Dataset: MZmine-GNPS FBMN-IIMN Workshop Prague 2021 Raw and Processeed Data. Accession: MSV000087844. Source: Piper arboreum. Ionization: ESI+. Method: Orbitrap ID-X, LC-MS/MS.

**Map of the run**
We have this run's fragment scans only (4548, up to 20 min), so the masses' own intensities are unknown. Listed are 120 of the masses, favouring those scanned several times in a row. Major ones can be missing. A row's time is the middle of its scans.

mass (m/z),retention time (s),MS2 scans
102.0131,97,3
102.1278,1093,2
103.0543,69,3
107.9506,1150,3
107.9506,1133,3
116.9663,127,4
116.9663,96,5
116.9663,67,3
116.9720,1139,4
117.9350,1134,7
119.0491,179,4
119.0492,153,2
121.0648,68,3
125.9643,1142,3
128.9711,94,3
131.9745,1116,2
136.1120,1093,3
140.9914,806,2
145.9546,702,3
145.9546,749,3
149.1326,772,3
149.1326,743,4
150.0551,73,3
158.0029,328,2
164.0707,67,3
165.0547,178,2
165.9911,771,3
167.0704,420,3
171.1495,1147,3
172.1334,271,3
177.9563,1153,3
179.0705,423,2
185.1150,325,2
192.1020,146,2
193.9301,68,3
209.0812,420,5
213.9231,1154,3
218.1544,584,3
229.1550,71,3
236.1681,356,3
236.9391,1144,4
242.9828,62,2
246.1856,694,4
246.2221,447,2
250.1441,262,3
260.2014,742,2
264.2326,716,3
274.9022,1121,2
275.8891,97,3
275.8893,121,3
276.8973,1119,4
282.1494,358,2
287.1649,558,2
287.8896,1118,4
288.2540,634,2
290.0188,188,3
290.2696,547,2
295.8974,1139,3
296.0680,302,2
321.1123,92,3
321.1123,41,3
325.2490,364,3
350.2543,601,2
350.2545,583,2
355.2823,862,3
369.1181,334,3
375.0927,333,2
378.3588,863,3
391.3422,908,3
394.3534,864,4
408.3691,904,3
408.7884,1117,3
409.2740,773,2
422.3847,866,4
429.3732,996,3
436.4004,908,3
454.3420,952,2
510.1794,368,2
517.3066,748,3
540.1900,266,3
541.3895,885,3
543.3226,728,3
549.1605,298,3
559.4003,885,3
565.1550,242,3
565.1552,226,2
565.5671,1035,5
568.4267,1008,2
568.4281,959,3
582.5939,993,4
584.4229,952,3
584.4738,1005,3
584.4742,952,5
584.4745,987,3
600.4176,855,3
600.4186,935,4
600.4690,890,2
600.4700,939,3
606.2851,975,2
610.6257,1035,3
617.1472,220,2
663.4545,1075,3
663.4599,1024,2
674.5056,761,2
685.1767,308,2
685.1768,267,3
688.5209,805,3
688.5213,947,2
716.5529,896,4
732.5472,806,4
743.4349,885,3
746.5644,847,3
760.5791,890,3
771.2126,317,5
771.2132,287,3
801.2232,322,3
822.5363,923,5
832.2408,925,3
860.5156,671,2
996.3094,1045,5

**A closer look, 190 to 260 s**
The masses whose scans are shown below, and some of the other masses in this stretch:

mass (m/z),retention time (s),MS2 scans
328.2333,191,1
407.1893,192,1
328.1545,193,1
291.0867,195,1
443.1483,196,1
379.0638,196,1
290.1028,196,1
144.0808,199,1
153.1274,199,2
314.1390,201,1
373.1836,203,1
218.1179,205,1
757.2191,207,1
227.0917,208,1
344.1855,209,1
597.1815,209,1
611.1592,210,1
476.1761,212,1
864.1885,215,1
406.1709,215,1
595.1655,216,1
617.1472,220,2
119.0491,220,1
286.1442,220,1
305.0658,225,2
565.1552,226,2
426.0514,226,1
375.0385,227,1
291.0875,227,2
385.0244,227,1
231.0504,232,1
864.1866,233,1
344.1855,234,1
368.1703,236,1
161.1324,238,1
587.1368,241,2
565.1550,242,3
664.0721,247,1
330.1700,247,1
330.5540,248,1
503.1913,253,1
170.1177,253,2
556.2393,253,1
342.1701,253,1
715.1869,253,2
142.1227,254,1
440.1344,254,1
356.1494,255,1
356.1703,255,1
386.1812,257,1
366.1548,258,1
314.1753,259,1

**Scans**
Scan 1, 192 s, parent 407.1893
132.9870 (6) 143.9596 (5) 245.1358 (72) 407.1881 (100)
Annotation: Composition C16H32NaO10+; not identified further.
Fragment ions: 407.1881 precursor; 245.1358 C10H22NaO5+
Structure candidates for C16H32O10 [M+Na]+, most likely first: CC(C)(C)CC(O)C(O)C(O)C(O)COC1OC(CO)C(O)C(O)C1O (0.12); CC(C)(C)CC(O)C(O)C(OC1OC(CO)C(O)C(O)C1O)C(O)CO (0.06); CC(C)(C)CC(OC1OC(CO)C(O)C(O)C1O)C(O)C(O)C(O)CO (0.04); something else (0.78)

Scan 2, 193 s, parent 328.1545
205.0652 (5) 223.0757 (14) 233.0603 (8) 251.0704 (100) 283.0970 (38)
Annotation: Composition C19H22NO4+; not identified further.
Fragment ions: 251.0704 C16H11O3+; 223.0757 C15H11O2+

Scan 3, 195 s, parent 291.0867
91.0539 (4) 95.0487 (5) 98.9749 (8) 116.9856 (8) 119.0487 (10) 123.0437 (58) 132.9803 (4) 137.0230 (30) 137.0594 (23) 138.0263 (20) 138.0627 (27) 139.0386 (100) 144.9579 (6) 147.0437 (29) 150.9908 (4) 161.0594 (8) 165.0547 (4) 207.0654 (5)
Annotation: C15H14O6, [M+H]+: epicatechin or an isomer (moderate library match). Oc1cc(O)c2c(c1)OC(c1ccc(O)c(O)c1)C(O)C2 Could also be 3`,4,4`,5,7-Pentahydroxyflavan (Oc1cc(O)c2c(c1)OC(c1ccc(O)c(O)c1)CC2O). Class: Phenylpropanoids and polyketides > Flavonoids.
Fragment ions: 207.0654 C11H11O4+; 165.0547 C9H9O3+; 161.0594 C10H9O2+; 147.0437 C9H7O2+; 139.0386 C7H7O3+; 137.0594 C8H9O2+; 137.0230 C7H5O3+; 123.0437 C7H7O2+; 119.0487 C8H7O+; 95.0487 C6H7O+; 91.0539 C7H7+

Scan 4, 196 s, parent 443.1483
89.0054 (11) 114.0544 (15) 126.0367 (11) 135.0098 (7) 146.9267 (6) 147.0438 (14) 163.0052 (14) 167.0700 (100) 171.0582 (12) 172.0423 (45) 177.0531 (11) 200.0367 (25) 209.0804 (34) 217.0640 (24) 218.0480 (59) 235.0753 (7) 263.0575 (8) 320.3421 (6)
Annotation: By mass alone: 167.0700 C9H11O3+, 114.0544 C5H8NO2+. Formula candidates: C19H27N2O8S+, score 0.33.

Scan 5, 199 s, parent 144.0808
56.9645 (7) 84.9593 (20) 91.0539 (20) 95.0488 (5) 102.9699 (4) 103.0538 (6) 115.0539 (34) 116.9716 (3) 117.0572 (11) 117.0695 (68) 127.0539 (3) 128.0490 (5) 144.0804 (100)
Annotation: Composition C10H10N+; not identified further. Class: Indoles and derivatives.
Fragment ions: 144.0804 precursor; 128.0490 C9H6N+; 127.0539 C10H7+; 117.0695 C9H9+; 117.0572 C8H7N+•; 115.0539 C9H7+; 103.0538 C8H7+; 91.0539 C7H7+

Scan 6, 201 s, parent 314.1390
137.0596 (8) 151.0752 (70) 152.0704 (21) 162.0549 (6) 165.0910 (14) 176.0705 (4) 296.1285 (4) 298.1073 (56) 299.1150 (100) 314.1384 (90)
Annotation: Ion C18H20NO4+, likely [M+H]+ of C18H19NO4; structure open.
Fragment ions: 314.1384 precursor; 299.1150 C17H17NO4+•; 298.1073 C17H16NO4+; 296.1285 C18H18NO3+; 176.0705 C10H10NO2+; 165.0910 C10H13O2+; 162.0549 C9H8NO2+; 152.0704 C8H10NO2+; 151.0752 C9H11O2+; 137.0596 C8H9O2+

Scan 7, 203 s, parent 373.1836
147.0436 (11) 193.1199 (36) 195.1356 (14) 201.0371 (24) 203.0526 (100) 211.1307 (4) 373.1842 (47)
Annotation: Ion C16H30NaO8+, likely [M+Na]+ of C16H30O8; structure open. Class: Fatty Acyls.
Fragment ions: 373.1842 precursor; 211.1307 C10H20NaO3+; 203.0526 C6H12NaO6+; 201.0371 C6H10NaO6+; 195.1356 C10H20NaO2+; 193.1199 C10H18NaO2+; 147.0436 C9H7O2+

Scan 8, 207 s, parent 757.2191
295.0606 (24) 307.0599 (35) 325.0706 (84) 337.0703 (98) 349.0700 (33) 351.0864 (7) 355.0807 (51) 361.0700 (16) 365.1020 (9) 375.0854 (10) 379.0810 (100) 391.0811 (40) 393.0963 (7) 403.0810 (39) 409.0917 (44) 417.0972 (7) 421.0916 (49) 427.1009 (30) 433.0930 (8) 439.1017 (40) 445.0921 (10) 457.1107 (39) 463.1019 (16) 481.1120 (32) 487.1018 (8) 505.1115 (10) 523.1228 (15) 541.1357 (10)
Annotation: Composition C33H41O20+; not identified further.
Fragment ions: 457.1107 C23H21O10+; 439.1017 C23H19O9+; 427.1009 C22H19O9+; 409.0917 C22H17O8+; 403.0810 C23H15O7+; 393.0963 C22H17O7+; 391.0811 C22H15O7+; 379.0810 C21H15O7+; 375.0854 C22H15O6+; 365.1020 C21H17O6+; 361.0700 C21H13O6+; 355.0807 C19H15O7+; 351.0864 C20H15O6+; 349.0700 C20H13O6+; 337.0703 C19H13O6+; 325.0706 C18H13O6+; 307.0599 C18H11O5+

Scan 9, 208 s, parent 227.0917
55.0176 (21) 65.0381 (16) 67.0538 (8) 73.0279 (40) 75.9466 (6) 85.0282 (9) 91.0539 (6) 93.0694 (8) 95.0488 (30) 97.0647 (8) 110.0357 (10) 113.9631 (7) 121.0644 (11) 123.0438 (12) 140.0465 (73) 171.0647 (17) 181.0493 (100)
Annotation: Ion C11H15O5+, likely [M+H]+ of C11H14O5; structure open. Class: Organooxygen compounds.
Fragment ions: 181.0493 C9H9O4+; 171.0647 C8H11O4+; 140.0465 C7H8O3+•; 123.0438 C7H7O2+; 121.0644 C8H9O+; 97.0647 C6H9O+; 95.0488 C6H7O+; 93.0694 C7H9+; 91.0539 C7H7+; 85.0282 C4H5O2+; 73.0279 C3H5O2+; 67.0538 C5H7+; 65.0381 C5H5+; 55.0176 C3H3O+
Structure candidates for C11H14O5 [M+H]+, most likely first: COc1cc(C(=O)CCO)cc(OC)c1O (0.49); 3-hydroxy-1-(3-hydroxy-4,5-dimethoxyphenyl)propan-1-one, COc1cc(C(=O)CCO)cc(O)c1OC (0.04); something else (0.47)

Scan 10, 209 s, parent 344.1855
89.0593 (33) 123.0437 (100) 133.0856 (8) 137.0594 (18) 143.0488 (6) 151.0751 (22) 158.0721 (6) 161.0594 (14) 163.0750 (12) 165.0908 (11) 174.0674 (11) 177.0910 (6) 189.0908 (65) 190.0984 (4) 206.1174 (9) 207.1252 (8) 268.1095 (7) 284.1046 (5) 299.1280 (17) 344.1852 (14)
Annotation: Composition C20H26NO4+; not identified further. Class: Isoquinolines and derivatives.
Fragment ions: 344.1852 precursor; 299.1280 C18H19O4+; 206.1174 C12H16NO2+; 189.0908 C12H13O2+; 177.0910 C11H13O2+; 174.0674 C11H10O2+•; 165.0908 C10H13O2+; 163.0750 C10H11O2+; 161.0594 C10H9O2+; 151.0751 C9H11O2+; 143.0488 C10H7O+; 137.0594 C8H9O2+; 123.0437 C7H7O2+

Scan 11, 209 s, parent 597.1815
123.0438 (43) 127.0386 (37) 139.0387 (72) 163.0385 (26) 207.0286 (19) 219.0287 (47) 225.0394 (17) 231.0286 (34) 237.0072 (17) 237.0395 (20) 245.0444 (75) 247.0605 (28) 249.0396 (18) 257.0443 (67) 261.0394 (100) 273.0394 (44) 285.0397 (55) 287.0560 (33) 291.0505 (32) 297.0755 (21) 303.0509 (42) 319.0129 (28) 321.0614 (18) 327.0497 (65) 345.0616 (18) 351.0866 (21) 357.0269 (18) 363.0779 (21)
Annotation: Ion C27H33O15+, likely [M+H]+ of C27H32O15; structure open.
Fragment ions: 327.0497 C17H11O7+; 297.0755 C17H13O5+; 285.0397 C15H9O6+; 273.0394 C14H9O6+; 261.0394 C13H9O6+; 257.0443 C14H9O5+; 249.0396 C12H9O6+; 245.0444 C13H9O5+; 237.0395 C11H9O6+; 231.0286 C12H7O5+; 225.0394 C10H9O6+; 219.0287 C11H7O5+; 207.0286 C10H7O5+; 163.0385 C9H7O3+; 139.0387 C7H7O3+; 127.0386 C6H7O3+; 123.0438 C7H7O2+

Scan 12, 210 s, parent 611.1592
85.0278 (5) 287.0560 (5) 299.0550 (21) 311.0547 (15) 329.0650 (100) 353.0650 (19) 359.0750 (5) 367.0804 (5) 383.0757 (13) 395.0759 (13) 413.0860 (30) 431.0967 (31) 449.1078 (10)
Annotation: Composition C27H31O16+; not identified further. Class: Flavonoids.
Fragment ions: 449.1078 C21H21O11+; 431.0967 C21H19O10+; 413.0860 C21H17O9+; 383.0757 C20H15O8+; 367.0804 C20H15O7+; 359.0750 C18H15O8+; 353.0650 C19H13O7+; 329.0650 C17H13O7+; 311.0547 C17H11O6+; 299.0550 C16H11O6+; 85.0278 C4H5O2+

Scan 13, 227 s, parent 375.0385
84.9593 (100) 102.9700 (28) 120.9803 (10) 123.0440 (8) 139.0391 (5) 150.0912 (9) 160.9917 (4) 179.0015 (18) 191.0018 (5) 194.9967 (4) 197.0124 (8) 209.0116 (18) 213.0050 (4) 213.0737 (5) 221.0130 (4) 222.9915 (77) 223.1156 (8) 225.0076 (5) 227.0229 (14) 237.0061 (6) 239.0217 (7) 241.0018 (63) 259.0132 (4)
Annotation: By mass alone: 150.0912 C9H12NO+, 123.0440 C7H7O2+.

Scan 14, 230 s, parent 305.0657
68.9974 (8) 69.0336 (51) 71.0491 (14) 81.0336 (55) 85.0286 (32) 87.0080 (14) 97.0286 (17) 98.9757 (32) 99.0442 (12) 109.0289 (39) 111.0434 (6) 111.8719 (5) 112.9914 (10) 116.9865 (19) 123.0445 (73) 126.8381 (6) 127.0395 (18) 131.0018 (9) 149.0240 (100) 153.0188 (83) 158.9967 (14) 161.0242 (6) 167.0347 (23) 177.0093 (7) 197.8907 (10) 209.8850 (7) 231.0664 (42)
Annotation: Composition C15H13O7+; not identified further.
Fragment ions: 127.0395 C6H7O3+; 123.0445 C7H7O2+; 111.0434 C6H7O2+; 109.0289 C6H5O2+; 99.0442 C5H7O2+; 97.0286 C5H5O2+; 87.0080 C3H3O3+; 85.0286 C4H5O2+; 81.0336 C5H5O+; 71.0491 C4H7O+; 69.0336 C4H5O+; 68.9974 C3HO2+

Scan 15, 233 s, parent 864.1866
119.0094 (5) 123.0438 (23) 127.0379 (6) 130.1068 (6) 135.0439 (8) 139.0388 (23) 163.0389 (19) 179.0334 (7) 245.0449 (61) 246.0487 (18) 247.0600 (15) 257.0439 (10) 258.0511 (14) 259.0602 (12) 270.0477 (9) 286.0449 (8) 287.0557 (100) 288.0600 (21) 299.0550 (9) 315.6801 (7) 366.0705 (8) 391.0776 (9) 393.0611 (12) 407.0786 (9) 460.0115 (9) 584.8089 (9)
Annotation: By mass alone: 139.0388 C7H7O3+, 123.0438 C7H7O2+.

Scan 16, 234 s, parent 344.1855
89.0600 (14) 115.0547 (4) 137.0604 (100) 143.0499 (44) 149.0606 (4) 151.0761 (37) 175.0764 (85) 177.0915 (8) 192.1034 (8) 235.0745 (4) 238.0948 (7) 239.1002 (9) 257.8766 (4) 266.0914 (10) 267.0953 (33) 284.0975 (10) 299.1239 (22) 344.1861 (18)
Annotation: Composition C20H26NO4+; not identified further. This scan alone may not settle the call.

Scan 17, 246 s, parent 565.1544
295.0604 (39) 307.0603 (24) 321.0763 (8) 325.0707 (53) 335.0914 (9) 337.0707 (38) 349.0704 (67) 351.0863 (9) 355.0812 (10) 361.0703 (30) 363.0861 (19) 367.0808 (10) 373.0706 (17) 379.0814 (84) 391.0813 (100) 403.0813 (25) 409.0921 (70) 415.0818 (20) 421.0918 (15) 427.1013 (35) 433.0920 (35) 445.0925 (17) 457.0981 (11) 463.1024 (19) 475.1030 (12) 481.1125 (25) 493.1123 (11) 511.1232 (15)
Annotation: Composition C26H29O14+; not identified further.

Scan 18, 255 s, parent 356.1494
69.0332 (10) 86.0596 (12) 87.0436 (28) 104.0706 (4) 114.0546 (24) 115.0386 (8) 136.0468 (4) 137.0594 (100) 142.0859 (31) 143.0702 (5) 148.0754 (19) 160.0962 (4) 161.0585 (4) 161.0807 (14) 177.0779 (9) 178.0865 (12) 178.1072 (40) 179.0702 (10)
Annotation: Ion formula probably C20H22NO5+.
Fragment ions: 179.0702 C10H11O3+; 178.0865 C10H12NO2+; 161.0807 C7H13O4+; 161.0585 C10H9O2+; 160.0962 C7H14NO3+; 148.0754 C9H10NO+; 143.0702 C7H11O3+; 142.0859 C7H12NO2+; 137.0594 C8H9O2+; 115.0386 C5H7O3+; 114.0546 C5H8NO2+; 104.0706 C4H10NO2+; 87.0436 C4H7O2+; 86.0596 C4H8NO+; 69.0332 C4H5O+

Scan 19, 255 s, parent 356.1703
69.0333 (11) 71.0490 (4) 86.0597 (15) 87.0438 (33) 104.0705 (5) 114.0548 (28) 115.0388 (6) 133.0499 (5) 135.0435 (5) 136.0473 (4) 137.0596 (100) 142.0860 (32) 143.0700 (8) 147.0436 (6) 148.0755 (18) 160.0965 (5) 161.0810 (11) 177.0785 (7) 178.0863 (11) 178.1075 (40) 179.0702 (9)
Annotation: Composition C17H26NO7+; not identified further.
Fragment ions: 179.0702 C10H11O3+; 178.1075 C7H16NO4+; 178.0863 C10H12NO2+; 161.0810 C7H13O4+; 160.0965 C7H14NO3+; 148.0755 C9H10NO+; 147.0436 C9H7O2+; 143.0700 C7H11O3+; 142.0860 C7H12NO2+; 137.0596 C8H9O2+; 135.0435 C8H7O2+; 133.0499 C5H9O4+; 115.0388 C5H7O3+; 114.0548 C5H8NO2+; 104.0705 C4H10NO2+; 87.0438 C4H7O2+; 86.0597 C4H8NO+; 71.0490 C4H7O+; 69.0333 C4H5O+

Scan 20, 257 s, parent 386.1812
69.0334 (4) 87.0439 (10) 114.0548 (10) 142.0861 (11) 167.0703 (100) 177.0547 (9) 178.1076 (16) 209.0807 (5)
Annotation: Composition C18H28NO8+; not identified further. Class: Phenols.
Fragment ions: 209.0807 C11H13O4+; 178.1076 C7H16NO4+; 177.0547 C10H9O3+; 167.0703 C9H11O3+; 142.0861 C7H12NO2+; 114.0548 C5H8NO2+; 87.0439 C4H7O2+; 69.0334 C4H5O+

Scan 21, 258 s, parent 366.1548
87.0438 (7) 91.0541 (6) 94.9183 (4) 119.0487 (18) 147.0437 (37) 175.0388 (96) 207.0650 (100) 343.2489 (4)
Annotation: Ion formula probably C18H24NO7+.
Fragment ions: 207.0650 C11H11O4+; 175.0388 C10H7O3+; 147.0437 C9H7O2+; 119.0487 C8H7O+; 91.0541 C7H7+; 87.0438 C4H7O2+

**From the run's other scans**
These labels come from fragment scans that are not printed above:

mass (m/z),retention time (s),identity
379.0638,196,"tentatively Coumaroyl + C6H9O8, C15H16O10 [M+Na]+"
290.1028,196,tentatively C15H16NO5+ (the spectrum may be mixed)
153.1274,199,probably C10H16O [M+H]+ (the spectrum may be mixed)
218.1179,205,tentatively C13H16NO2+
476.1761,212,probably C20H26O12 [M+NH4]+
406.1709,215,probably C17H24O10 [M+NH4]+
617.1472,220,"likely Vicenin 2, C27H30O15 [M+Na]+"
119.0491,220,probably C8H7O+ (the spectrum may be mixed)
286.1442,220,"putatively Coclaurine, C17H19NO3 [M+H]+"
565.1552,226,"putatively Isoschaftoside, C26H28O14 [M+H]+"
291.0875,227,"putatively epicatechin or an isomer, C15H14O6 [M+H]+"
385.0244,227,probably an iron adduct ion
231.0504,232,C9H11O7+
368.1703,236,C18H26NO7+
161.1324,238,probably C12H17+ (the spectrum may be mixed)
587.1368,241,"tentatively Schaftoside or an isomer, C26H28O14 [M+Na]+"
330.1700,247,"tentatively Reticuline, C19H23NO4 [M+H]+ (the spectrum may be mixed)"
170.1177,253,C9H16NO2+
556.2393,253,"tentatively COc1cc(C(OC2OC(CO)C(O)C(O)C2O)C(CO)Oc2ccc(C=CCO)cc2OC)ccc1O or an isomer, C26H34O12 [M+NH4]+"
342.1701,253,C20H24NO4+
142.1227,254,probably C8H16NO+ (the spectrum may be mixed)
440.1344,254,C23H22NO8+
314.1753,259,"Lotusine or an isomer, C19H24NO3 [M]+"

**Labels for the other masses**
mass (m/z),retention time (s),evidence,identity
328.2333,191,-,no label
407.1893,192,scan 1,C16H32NaO10+
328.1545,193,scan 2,C19H22NO4+
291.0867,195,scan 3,"tentatively epicatechin or an isomer, C15H14O6 [M+H]+"
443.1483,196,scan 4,no label
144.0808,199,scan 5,C10H10N+
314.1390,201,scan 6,probably C18H19NO4 [M+H]+
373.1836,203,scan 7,probably C16H30O8 [M+Na]+
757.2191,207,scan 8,C33H41O20+
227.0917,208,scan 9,probably C11H14O5 [M+H]+
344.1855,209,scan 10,C20H26NO4+
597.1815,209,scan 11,probably C27H32O15 [M+H]+
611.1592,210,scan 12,C27H31O16+
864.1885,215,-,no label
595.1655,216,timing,probably [M+H]+ of the molecule that gives 617.1472 (likely Vicenin 2)
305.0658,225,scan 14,C15H13O7+
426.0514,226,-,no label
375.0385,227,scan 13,no label
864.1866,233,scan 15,no label
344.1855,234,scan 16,probably C20H26NO4+
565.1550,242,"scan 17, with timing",probably [M+H]+ of the molecule that gives 587.1368 (tentatively Schaftoside or an isomer)
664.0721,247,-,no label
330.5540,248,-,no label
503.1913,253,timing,probably [M+H-2H2O]+ of the molecule that gives 556.2393 (C26H34O12)
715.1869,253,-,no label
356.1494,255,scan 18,tentatively C20H22NO5+
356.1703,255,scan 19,C17H26NO7+
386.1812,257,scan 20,C18H28NO8+
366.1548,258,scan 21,tentatively C18H24NO7+

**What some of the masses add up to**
- At 220 s, 2 masses probably come from one molecule, likely Vicenin 2 (C27H30O15): 617.1472 [M+Na]+ and 595.1655 [M+H]+.
- At 241 s, 2 masses probably come from one molecule, tentatively Schaftoside or an isomer (C26H28O14): 587.1368 [M+Na]+ and 565.1550 [M+H]+.
- At 253 s, 2 masses probably come from one molecule, tentatively COc1cc(C(OC2OC(CO)C(O)C(O)C2O)C(CO)Oc2ccc(C=CCO)cc2OC)ccc1O or an isomer (C26H34O12): 556.2393 [M+NH4]+ and 503.1913 [M+H-2H2O]+.